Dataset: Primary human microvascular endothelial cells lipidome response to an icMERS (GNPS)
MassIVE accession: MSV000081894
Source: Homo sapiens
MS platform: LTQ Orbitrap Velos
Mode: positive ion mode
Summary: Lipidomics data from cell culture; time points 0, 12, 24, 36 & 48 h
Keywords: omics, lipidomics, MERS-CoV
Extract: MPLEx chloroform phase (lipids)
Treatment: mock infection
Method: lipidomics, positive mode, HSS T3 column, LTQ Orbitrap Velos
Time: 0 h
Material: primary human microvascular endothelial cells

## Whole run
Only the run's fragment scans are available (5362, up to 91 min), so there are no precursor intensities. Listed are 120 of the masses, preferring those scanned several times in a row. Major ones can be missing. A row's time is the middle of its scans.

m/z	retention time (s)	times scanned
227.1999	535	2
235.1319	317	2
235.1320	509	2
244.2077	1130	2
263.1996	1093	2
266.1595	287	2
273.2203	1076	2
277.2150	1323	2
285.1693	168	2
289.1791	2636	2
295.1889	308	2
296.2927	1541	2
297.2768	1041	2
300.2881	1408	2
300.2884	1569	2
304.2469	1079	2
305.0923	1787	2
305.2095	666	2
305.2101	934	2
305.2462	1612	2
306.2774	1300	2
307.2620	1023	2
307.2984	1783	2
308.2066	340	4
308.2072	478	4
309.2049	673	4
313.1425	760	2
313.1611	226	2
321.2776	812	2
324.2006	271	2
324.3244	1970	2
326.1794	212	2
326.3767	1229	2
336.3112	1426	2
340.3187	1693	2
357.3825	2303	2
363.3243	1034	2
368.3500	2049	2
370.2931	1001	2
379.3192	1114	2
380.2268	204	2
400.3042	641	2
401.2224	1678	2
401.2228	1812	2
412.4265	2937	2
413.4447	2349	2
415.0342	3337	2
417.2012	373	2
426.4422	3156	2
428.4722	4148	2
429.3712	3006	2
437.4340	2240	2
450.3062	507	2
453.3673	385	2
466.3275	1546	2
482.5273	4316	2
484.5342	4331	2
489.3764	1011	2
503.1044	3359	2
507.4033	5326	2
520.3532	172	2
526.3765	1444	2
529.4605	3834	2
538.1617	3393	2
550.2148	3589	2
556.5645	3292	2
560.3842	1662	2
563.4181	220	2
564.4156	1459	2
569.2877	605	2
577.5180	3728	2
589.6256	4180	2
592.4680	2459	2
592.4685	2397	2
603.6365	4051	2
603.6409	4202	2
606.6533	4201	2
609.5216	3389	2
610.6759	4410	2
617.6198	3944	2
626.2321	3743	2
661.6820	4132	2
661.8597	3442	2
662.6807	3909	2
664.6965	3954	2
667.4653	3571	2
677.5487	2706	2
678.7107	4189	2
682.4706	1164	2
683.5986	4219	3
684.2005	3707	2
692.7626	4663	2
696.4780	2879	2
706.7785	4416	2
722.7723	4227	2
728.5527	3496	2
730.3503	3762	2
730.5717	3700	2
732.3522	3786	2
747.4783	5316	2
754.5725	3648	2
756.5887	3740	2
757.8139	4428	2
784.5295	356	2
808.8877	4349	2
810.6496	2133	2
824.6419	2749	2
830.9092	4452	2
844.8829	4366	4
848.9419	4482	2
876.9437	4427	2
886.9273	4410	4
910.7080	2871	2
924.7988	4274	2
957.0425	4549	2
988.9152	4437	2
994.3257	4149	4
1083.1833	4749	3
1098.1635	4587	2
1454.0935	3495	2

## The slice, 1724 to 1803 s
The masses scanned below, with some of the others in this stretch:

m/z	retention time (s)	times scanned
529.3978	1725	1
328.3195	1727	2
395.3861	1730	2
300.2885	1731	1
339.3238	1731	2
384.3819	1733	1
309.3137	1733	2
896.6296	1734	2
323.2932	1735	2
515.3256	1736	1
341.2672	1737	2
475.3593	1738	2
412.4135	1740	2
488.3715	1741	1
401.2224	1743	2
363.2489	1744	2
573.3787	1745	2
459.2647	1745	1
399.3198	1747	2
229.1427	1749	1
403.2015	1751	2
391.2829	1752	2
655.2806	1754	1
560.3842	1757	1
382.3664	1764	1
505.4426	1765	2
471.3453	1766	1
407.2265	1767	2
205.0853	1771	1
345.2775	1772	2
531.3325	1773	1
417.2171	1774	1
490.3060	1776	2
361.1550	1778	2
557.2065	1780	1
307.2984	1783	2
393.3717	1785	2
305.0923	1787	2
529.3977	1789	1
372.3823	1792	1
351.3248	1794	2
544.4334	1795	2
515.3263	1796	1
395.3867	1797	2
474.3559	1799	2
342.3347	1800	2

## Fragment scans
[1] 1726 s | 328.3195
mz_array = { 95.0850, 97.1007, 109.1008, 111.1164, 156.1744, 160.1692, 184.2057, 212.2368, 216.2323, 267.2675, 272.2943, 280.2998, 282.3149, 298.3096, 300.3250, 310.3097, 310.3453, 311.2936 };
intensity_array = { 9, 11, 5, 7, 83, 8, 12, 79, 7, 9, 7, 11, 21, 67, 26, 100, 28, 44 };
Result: [M+H]+ of C20H41NO2; probably NAE 18:0, CCCCCCCCCCCCCCCCCC(=O)NCCO or a near isomer. Class: Organonitrogen compounds.
Ranked candidates for C20H41NO2 [M+H]+: NAE 18:0, CCCCCCCCCCCCCCCCCC(=O)NCCO (0.35) | none of these (0.65)
Annotated peaks: 311.2936 C20H39O2+ (loss of NH3) | 310.3097 C20H40NO+ (loss of H2O) | 300.3250 C19H42NO+ (loss of CO) | 298.3096 C19H40NO+ (loss of CH2O) | 282.3149 C19H40N+ (loss of CH2O2) | 280.2998 C19H38N+ (loss of CH4O2) | 272.2943 C17H38NO+ (loss of C3H4O) | 267.2675 C18H35O+ (loss of C2H7NO) | 216.2323 C13H30NO+ | 212.2368 C14H30N+ | 184.2057 C12H26N+ | 160.1692 C9H22NO+ | 156.1744 C10H22N+ | 111.1164 C8H15+ | 109.1008 C8H13+ | 97.1007 C7H13+ | 95.0850 C7H11+

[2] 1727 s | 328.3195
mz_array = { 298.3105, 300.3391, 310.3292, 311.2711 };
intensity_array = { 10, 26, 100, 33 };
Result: The ion is C20H42NO2+. Some main peaks are unassigned, so the spectrum may be mixed.

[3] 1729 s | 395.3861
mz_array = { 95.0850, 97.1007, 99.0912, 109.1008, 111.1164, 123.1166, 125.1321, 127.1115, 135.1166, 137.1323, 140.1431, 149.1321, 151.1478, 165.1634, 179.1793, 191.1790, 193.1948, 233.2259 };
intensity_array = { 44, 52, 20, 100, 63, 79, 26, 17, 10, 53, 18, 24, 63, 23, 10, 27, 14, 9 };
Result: Ion C26H51O2+, likely [M+H]+ of C26H50O2; structure open.
Annotated peaks: 193.1948 C14H25+ | 191.1790 C14H23+ | 179.1793 C13H23+ | 165.1634 C12H21+ | 151.1478 C11H19+ | 149.1321 C11H17+ | 137.1323 C10H17+ | 135.1166 C10H15+ | 127.1115 C8H15O+ | 125.1321 C9H17+ | 123.1166 C9H15+ | 111.1164 C8H15+ | 109.1008 C8H13+ | 97.1007 C7H13+ | 95.0850 C7H11+

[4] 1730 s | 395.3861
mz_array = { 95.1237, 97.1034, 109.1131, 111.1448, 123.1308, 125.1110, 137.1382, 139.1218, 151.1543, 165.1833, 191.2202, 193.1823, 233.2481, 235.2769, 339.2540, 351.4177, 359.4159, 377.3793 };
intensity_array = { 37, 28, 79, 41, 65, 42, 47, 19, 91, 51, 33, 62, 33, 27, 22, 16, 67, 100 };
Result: The ion is C26H51O2+. A better scan would help confirm this. Some main peaks are unassigned, so the spectrum may be mixed.

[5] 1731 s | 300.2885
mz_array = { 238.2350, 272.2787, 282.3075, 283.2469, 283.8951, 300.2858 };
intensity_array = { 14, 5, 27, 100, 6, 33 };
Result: The ion is C18H38NO2+. A better scan would help confirm this.

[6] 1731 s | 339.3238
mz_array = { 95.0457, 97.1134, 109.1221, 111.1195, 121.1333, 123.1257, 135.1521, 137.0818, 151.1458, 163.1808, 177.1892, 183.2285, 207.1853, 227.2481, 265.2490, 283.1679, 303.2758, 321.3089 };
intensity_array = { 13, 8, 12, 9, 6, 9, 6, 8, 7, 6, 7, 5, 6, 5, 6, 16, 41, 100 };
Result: Tentative composition C22H43O2+.

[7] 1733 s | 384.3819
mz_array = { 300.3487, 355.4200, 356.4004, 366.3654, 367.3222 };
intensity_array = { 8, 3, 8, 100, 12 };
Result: Tentative composition C24H50NO2+. Some main peaks are unassigned, so the spectrum may be mixed.

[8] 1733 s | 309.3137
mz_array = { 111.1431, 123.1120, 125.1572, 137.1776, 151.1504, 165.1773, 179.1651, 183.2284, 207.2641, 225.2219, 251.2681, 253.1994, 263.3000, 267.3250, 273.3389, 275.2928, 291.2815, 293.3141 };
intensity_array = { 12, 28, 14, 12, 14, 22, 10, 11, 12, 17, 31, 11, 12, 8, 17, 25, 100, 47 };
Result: The ion is C21H41O+. A better scan would help confirm this. Some main peaks are unassigned, so the spectrum may be mixed.

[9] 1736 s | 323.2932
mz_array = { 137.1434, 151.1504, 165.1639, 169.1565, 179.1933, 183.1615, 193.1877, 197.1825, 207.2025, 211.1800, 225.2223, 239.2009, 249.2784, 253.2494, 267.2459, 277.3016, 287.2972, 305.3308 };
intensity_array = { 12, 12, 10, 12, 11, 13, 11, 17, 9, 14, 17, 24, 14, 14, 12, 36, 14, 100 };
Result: The ion is C21H39O2+. A better scan would help confirm this. Some main peaks are unassigned, so the spectrum may be mixed.

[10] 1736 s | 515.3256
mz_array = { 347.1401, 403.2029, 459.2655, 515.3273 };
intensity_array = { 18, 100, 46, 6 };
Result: Ion C31H48O4P+, likely [M+H]+ of C31H47O4P; structure open.
Annotated peaks: 515.3273 C31H48O4P+ (precursor) | 459.2655 C27H40O4P+ (loss of C4H8) | 403.2029 C23H32O4P+ | 347.1401 C19H24O4P+

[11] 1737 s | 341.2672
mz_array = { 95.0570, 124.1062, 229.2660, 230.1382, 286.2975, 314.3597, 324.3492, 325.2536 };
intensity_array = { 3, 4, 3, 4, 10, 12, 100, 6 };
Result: Tentative composition C20H37O4+. A better scan would help confirm this. Some main peaks are unassigned, so the spectrum may be mixed.

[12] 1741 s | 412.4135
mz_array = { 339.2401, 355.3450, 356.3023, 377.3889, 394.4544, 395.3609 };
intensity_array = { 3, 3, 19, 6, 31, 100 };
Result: The ion is C26H54NO2+. Another ion of the same compound would help confirm this. Some main peaks are unassigned, so the spectrum may be mixed.

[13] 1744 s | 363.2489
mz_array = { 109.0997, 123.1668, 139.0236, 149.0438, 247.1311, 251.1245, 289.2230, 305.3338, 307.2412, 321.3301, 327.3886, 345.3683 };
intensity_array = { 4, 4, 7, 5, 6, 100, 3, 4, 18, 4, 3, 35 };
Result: Tentative composition C20H36NaO4+.
Ranked candidates for C20H36O4 [M+Na]+: Bis(2-ethylhexyl), CCCCC(CC)COC(=O)C=CC(=O)OCC(CC)CCCC (0.26) | 2-Butenedioic acid (2Z)-, dioctyl ester, CCCCCCCCOC(=O)C=CC(=O)OCCCCCCCC (0.03) | none of these (0.71)
Annotated peaks: 251.1245 C12H20NaO4+ | 247.1311 C13H20NaO3+

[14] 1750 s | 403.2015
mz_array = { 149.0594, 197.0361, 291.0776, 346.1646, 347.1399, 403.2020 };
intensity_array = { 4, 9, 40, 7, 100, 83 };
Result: Tentative composition C23H32O4P+.
Ranked candidates for C23H31O4P [M+H]+: Cc1cc2c(c(C(C)(C)C)c1)OP(=O)(O)Oc1c(cc(C)cc1C(C)(C)C)C2 (0.16) | none of these (0.84)
Annotated peaks: 403.2020 C23H32O4P+ (precursor) | 347.1399 C19H24O4P+ (loss of C4H8) | 291.0776 C15H16O4P+ | 197.0361 C9H10O3P+

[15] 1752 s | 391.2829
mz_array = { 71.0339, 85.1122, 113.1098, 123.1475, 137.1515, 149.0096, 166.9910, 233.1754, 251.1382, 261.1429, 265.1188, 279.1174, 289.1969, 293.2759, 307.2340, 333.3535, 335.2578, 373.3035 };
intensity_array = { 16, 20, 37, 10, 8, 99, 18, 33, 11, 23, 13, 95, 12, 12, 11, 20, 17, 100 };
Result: Tentative composition C24H39O4+. Some main peaks are unassigned, so the spectrum may be mixed.

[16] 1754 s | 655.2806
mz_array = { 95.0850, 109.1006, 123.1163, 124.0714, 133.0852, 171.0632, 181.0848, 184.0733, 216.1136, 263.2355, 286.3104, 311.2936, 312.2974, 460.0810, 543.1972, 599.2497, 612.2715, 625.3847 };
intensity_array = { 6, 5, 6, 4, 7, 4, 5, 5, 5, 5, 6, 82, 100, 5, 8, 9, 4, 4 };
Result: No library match. No confident formula. Low-mass fragments fit 123.1163 C9H15+, 109.1006 C8H13+, 95.0850 C7H11+.

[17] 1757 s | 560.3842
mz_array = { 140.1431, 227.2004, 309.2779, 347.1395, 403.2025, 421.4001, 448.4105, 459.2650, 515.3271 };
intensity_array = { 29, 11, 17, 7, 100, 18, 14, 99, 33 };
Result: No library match. No confident formula. Precursor loses C2H7N to 515.3271. Low-mass fragments fit 140.1431 C9H18N+.

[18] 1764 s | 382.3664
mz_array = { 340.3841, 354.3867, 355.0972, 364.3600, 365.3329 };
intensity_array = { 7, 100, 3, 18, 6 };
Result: Tentative composition C24H48NO2+. Some main peaks are unassigned, so the spectrum may be mixed.

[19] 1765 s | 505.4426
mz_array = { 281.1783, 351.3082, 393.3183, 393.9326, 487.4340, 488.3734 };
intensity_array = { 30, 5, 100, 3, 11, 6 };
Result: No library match. Tentative formulas, best first: C29H61O6+ 0.57; C33H61OS+ 0.20. If right, neutral C29H60O6, [M+H]+. If C29H61O6+: assigned ions: 487.4340 C29H59O5+, 393.3183 C21H45O6+. Precursor loses H2O to 487.4340.

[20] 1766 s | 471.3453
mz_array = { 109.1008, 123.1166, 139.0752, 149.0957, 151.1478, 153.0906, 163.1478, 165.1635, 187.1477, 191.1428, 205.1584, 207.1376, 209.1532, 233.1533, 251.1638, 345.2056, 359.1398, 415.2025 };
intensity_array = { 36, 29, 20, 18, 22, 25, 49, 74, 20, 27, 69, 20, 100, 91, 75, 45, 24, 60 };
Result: Ion C30H47O4+, likely [M+H]+ of C30H46O4; structure open.
Annotated peaks: 345.2056 C21H29O4+ | 251.1638 C15H23O3+ | 233.1533 C15H21O2+ | 209.1532 C13H21O2+ | 207.1376 C13H19O2+ | 205.1584 C14H21O+ | 191.1428 C13H19O+ | 187.1477 C14H19+ | 165.1635 C12H21+ | 163.1478 C12H19+ | 153.0906 C9H13O2+ | 151.1478 C11H19+ | 149.0957 C10H13O+ | 139.0752 C8H11O2+ | 123.1166 C9H15+ | 109.1008 C8H13+

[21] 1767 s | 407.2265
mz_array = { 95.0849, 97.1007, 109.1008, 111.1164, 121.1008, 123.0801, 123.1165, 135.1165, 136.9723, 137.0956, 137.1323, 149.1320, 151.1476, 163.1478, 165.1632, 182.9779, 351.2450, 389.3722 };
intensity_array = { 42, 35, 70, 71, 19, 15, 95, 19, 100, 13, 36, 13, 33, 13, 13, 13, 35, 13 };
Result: Ion C20H39O4S2+, likely [M+H]+ of C20H38O4S2; structure open.
Annotated peaks: 182.9779 C4H7O4S2+ | 165.1632 C12H21+ | 163.1478 C12H19+ | 151.1476 C11H19+ | 149.1320 C11H17+ | 137.1323 C10H17+ | 137.0956 C9H13O+ | 136.9723 C3H5O2S2+ | 135.1165 C10H15+ | 123.1165 C9H15+ | 123.0801 C8H11O+ | 121.1008 C9H13+ | 111.1164 C8H15+ | 109.1008 C8H13+ | 97.1007 C7H13+ | 95.0849 C7H11+

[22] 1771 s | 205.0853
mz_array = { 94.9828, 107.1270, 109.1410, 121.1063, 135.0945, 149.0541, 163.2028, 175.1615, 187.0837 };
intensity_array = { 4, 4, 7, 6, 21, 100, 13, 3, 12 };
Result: Tentative composition C12H13O3+. A better scan would help confirm this. Some main peaks are unassigned, so the spectrum may be mixed.

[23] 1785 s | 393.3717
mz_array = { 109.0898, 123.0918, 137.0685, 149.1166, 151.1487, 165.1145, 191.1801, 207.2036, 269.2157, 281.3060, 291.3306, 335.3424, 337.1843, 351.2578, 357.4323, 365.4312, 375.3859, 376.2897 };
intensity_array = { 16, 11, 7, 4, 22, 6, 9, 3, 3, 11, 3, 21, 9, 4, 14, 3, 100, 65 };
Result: Tentative composition C26H49O2+. A better scan would help confirm this. Some main peaks are unassigned, so the spectrum may be mixed.

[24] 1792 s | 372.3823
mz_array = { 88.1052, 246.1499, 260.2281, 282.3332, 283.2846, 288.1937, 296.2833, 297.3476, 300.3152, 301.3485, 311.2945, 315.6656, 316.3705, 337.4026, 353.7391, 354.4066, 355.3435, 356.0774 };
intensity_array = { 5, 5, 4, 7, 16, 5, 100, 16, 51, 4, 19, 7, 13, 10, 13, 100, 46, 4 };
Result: Tentative composition C23H50NO2+.

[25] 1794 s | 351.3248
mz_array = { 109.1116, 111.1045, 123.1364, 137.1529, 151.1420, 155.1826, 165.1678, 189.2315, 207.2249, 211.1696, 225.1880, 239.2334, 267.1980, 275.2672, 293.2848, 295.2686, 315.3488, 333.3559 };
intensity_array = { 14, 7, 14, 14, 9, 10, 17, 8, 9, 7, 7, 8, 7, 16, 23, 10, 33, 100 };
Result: The ion is C23H43O2+. A better scan would help confirm this. Some main peaks are unassigned, so the spectrum may be mixed.

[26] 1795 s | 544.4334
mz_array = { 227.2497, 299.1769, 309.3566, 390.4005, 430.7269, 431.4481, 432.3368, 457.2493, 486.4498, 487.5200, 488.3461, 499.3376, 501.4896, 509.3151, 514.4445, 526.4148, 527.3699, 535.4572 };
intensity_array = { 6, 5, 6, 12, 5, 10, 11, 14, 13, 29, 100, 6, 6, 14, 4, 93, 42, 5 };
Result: Tentative composition C34H58NO4+. A better scan would help confirm this. Some main peaks are unassigned, so the spectrum may be mixed.

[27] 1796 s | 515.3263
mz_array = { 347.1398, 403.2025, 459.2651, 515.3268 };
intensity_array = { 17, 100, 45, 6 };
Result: Ion C31H48O4P+, likely [M+H]+ of C31H47O4P; structure open.
Annotated peaks: 515.3268 C31H48O4P+ (precursor) | 459.2651 C27H40O4P+ (loss of C4H8) | 403.2025 C23H32O4P+ | 347.1398 C19H24O4P+

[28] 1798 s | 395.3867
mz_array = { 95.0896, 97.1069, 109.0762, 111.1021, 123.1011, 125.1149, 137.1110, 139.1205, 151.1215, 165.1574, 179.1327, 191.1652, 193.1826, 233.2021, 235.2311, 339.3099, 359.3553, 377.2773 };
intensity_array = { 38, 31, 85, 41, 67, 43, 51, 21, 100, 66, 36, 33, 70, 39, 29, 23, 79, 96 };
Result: The ion is C26H51O2+. A better scan would help confirm this. Some main peaks are unassigned, so the spectrum may be mixed.

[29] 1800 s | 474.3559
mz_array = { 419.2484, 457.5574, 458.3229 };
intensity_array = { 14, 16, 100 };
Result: Tentative composition C29H48NO4+. A better scan would help confirm this.
Annotated peaks: 458.3229 C28H44NO4+ (loss of CH4)

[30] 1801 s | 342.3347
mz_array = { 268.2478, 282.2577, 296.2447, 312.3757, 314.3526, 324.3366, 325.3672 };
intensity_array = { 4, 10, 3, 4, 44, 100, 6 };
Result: Tentative composition C21H44NO2+. Some main peaks are unassigned, so the spectrum may be mixed.

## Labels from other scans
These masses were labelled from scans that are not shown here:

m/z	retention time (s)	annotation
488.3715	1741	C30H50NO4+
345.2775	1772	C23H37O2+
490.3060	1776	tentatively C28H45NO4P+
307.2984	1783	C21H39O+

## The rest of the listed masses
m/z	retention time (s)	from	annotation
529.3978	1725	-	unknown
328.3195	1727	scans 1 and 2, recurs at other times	likely NAE 18:0 or an isomer, C20H41NO2 [M+H]+ (perhaps background, or a peak's tail)
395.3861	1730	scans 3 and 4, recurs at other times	probably C26H50O2 [M+H]+ (perhaps background, or a peak's tail)
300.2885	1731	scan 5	probably C18H38NO2+
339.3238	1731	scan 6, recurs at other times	tentatively C22H43O2+ (perhaps background, or a peak's tail)
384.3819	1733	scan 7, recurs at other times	tentatively C24H50NO2+ (the spectrum may be mixed) (perhaps background, or a peak's tail)
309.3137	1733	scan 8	probably C21H41O+ (the spectrum may be mixed)
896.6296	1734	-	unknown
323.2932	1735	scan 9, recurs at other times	probably C21H39O2+ (the spectrum may be mixed) (perhaps background, or a peak's tail)
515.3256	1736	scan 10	probably C31H47O4P [M+H]+
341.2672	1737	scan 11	tentatively C20H37O4+ (the spectrum may be mixed)
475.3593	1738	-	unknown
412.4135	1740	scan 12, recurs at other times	probably C26H54NO2+ (the spectrum may be mixed) (perhaps background, or a peak's tail)
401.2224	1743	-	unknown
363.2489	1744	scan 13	tentatively C20H36NaO4+
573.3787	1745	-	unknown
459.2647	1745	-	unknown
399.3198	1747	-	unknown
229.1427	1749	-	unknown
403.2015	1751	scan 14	tentatively C23H32O4P+
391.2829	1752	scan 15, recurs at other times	tentatively C24H39O4+ (the spectrum may be mixed) (perhaps background, or a peak's tail)
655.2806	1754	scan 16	unknown
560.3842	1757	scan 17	unknown
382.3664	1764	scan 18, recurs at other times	tentatively C24H48NO2+ (the spectrum may be mixed) (perhaps background, or a peak's tail)
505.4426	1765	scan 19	unknown
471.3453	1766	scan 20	probably C30H46O4 [M+H]+
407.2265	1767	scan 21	probably C20H38O4S2 [M+H]+
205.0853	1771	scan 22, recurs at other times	tentatively C12H13O3+ (the spectrum may be mixed) (perhaps background, or a peak's tail)
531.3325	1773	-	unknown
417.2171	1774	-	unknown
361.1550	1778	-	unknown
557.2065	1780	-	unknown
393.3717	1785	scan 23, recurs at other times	tentatively C26H49O2+ (the spectrum may be mixed) (perhaps background, or a peak's tail)
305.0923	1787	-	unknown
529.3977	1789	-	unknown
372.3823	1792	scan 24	tentatively C23H50NO2+
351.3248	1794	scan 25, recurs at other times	probably C23H43O2+ (the spectrum may be mixed) (perhaps background, or a peak's tail)
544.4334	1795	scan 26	tentatively C34H58NO4+ (the spectrum may be mixed)
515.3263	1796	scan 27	probably C31H47O4P [M+H]+
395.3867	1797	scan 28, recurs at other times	probably C26H51O2+ (the spectrum may be mixed) (perhaps background, or a peak's tail)
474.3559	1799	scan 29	tentatively C29H48NO4+
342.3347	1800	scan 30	tentatively C21H44NO2+ (the spectrum may be mixed)